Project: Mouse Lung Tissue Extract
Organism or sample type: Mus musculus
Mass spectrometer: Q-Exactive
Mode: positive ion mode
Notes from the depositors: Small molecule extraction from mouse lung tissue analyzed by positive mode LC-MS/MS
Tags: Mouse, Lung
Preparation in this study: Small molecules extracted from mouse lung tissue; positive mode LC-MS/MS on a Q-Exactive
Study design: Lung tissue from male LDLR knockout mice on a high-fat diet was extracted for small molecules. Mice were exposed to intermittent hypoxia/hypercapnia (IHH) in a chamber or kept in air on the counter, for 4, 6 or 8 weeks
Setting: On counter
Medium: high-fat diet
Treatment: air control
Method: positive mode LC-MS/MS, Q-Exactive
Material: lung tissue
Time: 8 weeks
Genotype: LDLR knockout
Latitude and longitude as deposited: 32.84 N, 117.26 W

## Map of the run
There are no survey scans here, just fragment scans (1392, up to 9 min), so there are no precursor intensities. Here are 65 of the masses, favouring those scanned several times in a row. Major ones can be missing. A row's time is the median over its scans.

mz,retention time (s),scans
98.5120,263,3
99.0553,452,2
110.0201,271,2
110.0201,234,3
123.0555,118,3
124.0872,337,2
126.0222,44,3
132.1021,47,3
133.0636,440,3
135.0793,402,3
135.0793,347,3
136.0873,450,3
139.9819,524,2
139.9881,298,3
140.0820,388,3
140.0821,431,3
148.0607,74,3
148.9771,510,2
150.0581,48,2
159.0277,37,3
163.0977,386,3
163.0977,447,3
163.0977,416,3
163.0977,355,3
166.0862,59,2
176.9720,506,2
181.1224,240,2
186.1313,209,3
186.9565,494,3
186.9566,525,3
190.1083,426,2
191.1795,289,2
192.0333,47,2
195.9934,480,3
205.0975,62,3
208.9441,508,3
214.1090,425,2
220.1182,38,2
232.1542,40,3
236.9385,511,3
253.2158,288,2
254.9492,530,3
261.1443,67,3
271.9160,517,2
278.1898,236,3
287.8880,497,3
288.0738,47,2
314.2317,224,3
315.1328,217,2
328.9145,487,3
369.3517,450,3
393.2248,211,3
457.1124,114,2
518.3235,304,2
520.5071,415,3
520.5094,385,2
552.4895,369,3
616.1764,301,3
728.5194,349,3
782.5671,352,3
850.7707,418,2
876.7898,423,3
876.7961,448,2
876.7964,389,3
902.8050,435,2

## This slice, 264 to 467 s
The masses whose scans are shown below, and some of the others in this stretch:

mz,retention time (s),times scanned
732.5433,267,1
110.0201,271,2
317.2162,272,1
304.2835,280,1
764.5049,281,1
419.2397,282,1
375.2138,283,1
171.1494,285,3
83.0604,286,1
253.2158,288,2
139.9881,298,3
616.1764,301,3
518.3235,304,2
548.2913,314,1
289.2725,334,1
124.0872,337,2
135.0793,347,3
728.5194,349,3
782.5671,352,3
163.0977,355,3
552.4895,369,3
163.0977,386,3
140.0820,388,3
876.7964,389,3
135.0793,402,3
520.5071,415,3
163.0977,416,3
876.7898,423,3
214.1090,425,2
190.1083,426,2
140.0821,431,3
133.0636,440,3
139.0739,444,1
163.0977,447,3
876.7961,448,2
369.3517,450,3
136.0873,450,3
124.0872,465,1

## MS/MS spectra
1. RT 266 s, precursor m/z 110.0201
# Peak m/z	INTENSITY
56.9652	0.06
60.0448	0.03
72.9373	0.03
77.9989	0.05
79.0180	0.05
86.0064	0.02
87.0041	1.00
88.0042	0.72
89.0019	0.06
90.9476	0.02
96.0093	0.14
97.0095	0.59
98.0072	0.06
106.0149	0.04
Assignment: Reads as inorganic or metal-containing ion. Confidence 0.91.

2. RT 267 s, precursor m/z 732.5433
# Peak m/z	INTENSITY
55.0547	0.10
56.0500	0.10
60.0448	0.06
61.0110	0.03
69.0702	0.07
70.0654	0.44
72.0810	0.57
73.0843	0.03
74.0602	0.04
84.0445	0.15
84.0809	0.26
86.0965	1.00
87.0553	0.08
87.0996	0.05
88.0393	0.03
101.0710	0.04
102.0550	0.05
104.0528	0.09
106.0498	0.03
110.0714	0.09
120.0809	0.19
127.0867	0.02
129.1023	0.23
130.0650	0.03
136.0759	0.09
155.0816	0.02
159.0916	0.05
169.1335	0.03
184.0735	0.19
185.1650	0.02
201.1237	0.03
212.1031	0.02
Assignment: Fragments with one fitting formula: 159.0916 C10H11N2+, 120.0809 C8H10N+, 87.0553 C3H7N2O+, 86.0965 C5H12N+, 84.0809 C5H10N+, 84.0445 C4H6NO+, 72.0810 C4H10N+, 70.0654 C4H8N+, 69.0702 C5H9+, 60.0448 C2H6NO+, 56.0500 C3H6N+, 55.0547 C4H7+.

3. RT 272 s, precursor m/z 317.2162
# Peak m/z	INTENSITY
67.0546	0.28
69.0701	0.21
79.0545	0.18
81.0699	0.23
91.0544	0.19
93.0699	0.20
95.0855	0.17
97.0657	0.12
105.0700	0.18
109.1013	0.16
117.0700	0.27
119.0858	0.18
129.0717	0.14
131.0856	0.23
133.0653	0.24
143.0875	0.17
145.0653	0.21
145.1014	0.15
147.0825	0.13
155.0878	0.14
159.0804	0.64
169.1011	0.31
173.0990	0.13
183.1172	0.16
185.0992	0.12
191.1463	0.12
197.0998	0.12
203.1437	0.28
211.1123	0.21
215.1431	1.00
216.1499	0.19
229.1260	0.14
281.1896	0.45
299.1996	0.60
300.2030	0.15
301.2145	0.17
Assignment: Fragments with one fitting formula: 117.0700 C9H9+, 109.1013 C8H13+, 105.0700 C8H9+, 97.0657 C6H9O+, 95.0855 C7H11+, 93.0699 C7H9+, 91.0544 C7H7+, 81.0699 C6H9+, 79.0545 C6H7+, 69.0701 C5H9+, 67.0546 C5H7+.

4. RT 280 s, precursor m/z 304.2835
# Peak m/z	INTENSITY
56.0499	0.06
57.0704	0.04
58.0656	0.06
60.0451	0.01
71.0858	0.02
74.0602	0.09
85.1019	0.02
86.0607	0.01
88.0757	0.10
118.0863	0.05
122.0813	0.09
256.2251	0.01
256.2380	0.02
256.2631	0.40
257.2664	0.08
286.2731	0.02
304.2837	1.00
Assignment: Tentatively N,N-bis(2-hydroxyethyl)tridecan-1-amine oxide, CCCCCCCCCCCCC[N+]([O-])(CCO)CCO or a related isomer (C17H37NO3, [M+H]+). Confidence 0.55. Likely class: Organonitrogen compounds.
Peak assignments:
m/z 304.2837 C17H38NO3+ (precursor)
m/z 286.2731 C17H36NO2+ loss of H2O
m/z 256.2631 C16H34NO+ loss of CH4O2
m/z 122.0813 C4H12NO3+
m/z 118.0863 C5H12NO2+
m/z 88.0757 C4H10NO+
m/z 85.1019 C6H13+
m/z 74.0602 C3H8NO+
m/z 71.0858 C5H11+
m/z 58.0656 C3H8N+
m/z 57.0704 C4H9+
m/z 56.0499 C3H6N+

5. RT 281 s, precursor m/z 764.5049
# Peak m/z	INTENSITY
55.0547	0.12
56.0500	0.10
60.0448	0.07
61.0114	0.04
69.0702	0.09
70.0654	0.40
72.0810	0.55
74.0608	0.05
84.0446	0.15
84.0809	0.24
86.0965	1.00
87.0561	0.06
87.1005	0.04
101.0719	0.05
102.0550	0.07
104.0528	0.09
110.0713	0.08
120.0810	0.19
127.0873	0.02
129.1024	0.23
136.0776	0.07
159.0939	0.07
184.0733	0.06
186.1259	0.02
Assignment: Fragments with one fitting formula: 120.0810 C8H10N+, 102.0550 C4H8NO2+, 87.0561 C3H7N2O+, 86.0965 C5H12N+, 84.0809 C5H10N+, 84.0446 C4H6NO+, 72.0810 C4H10N+, 70.0654 C4H8N+, 69.0702 C5H9+, 60.0448 C2H6NO+, 56.0500 C3H6N+, 55.0547 C4H7+.

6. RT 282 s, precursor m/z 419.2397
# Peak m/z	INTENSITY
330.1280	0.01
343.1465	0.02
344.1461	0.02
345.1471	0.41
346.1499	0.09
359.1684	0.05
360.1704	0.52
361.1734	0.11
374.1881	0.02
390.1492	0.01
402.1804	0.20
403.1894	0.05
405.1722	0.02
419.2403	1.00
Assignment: Composition C22H36NaO6+; not identified further. This ion alone may not settle the call. Much of the strong signal is not assigned to this ion.

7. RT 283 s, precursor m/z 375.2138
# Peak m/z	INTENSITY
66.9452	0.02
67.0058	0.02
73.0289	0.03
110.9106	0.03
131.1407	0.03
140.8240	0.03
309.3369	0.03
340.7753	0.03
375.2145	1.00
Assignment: Composition C20H32NaO5+; not identified further. This scan alone may not settle the call.

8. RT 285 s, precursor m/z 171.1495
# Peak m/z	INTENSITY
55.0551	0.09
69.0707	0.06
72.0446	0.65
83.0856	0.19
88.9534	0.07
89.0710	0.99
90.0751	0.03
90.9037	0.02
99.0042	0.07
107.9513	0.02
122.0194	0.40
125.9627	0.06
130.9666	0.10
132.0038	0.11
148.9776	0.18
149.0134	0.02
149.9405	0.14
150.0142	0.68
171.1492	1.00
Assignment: [M+H]+ of C9H18N2O; best candidate, uncertain: 3-Cyclohexyl-1,1-dimethylurea, CN(C)C(=O)NC1CCCCC1. Confidence 0.62.
Chance of each structure for C9H18N2O [M+H]+:
3-Cyclohexyl-1,1-dimethylurea, CN(C)C(=O)NC1CCCCC1 62%
something else 38%
Peak assignments:
m/z 171.1492 C9H19N2O+ (precursor)
m/z 89.0710 C3H9N2O+ loss of C6H10
m/z 83.0856 C6H11+ loss of C3H8N2O
m/z 72.0446 C3H6NO+ loss of C6H13N
m/z 69.0707 C5H9+
m/z 55.0551 C4H7+

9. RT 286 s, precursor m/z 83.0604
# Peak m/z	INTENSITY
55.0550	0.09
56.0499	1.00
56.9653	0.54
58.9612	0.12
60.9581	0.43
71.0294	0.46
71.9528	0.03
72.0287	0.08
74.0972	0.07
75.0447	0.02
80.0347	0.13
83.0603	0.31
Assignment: Composition C4H7N2+; not identified further. This scan alone may not settle the call. Much of the strong signal is not assigned to this ion.

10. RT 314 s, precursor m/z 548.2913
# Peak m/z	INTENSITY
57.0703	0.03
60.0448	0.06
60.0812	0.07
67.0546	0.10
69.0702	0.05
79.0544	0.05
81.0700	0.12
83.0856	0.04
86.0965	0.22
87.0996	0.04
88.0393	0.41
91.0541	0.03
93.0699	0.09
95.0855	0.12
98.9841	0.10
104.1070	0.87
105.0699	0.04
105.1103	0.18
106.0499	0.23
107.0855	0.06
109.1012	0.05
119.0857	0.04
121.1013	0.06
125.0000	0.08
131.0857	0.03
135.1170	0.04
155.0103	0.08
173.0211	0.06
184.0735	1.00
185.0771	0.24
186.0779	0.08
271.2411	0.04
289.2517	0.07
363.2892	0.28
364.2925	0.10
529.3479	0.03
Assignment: Fragments with one fitting formula: 121.1013 C9H13+, 109.1012 C8H13+, 107.0855 C8H11+, 106.0499 C3H8NO3+, 104.1070 C5H14NO+, 95.0855 C7H11+, 93.0699 C7H9+, 88.0393 C3H6NO2+, 86.0965 C5H12N+, 81.0700 C6H9+, 67.0546 C5H7+, 60.0812 C3H10N+, 60.0448 C2H6NO+.

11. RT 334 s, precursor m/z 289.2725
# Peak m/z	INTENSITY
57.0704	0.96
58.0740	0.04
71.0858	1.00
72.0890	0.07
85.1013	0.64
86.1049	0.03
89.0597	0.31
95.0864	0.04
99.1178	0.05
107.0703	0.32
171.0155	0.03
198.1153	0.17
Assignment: Formula candidates: C17H37O3+, score 0.56. If right, neutral C17H36O3, [M+H]+. Under C17H37O3+: assigned product ions: 107.0703 C4H11O3+, 99.1178 C7H15+, 85.1013 C6H13+, 71.0858 C5H11+, 57.0704 C4H9+.

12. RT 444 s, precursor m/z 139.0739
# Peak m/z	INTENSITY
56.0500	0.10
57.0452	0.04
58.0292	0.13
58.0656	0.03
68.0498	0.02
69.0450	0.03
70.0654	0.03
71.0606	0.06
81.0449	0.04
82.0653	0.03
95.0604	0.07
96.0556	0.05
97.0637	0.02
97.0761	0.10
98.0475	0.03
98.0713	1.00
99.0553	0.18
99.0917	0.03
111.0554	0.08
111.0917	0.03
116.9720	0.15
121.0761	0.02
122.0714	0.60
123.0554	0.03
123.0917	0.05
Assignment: Fragments with one fitting formula: 111.0554 C5H7N2O+, 99.0553 C4H7N2O+, 97.0761 C5H9N2+, 95.0604 C5H7N2+, 71.0606 C3H7N2+.

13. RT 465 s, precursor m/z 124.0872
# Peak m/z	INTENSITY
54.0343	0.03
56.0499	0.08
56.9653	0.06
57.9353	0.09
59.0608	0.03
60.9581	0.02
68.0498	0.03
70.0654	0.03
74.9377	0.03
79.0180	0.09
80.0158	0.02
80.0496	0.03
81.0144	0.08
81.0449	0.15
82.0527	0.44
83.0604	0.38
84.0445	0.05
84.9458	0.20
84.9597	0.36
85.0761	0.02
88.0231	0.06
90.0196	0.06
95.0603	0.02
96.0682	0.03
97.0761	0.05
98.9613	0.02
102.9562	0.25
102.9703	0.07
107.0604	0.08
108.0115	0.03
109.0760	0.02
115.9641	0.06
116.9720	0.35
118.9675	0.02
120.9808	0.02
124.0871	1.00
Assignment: Ion formula probably C6H10N3+.

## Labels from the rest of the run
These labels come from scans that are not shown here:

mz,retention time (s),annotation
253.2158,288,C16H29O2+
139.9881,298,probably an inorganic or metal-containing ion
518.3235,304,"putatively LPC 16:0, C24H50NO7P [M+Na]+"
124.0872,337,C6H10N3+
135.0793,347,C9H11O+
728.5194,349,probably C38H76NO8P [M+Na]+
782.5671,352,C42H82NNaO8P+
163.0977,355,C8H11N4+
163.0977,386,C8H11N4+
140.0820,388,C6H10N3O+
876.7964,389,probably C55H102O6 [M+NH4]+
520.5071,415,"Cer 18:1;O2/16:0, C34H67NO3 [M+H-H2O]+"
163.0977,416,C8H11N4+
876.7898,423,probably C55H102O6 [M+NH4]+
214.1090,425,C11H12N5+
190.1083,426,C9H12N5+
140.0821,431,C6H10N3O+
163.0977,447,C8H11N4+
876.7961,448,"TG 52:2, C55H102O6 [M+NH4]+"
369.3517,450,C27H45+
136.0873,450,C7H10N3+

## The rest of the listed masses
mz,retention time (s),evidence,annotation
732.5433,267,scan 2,no label
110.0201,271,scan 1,probably an inorganic or metal-containing ion
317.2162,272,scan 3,no label
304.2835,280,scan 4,"tentatively N,N-bis(2-hydroxyethyl)tridecan-1-amine oxide or an isomer, C17H37NO3 [M+H]+, usually a lab contaminant"
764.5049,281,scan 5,no label
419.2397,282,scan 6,probably C22H36NaO6+ (the spectrum may be mixed)
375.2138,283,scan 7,probably C20H32NaO5+
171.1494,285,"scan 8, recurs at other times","tentatively 3-Cyclohexyl-1,1-dimethylurea, C9H18N2O [M+H]+ (perhaps background, or a peak's tail)"
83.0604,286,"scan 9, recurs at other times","probably C4H7N2+ (the spectrum may be mixed) (perhaps background, or a peak's tail)"
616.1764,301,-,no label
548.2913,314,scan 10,no label
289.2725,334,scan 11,no label
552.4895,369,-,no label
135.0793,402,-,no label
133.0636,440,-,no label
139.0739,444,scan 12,no label
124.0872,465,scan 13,tentatively C6H10N3+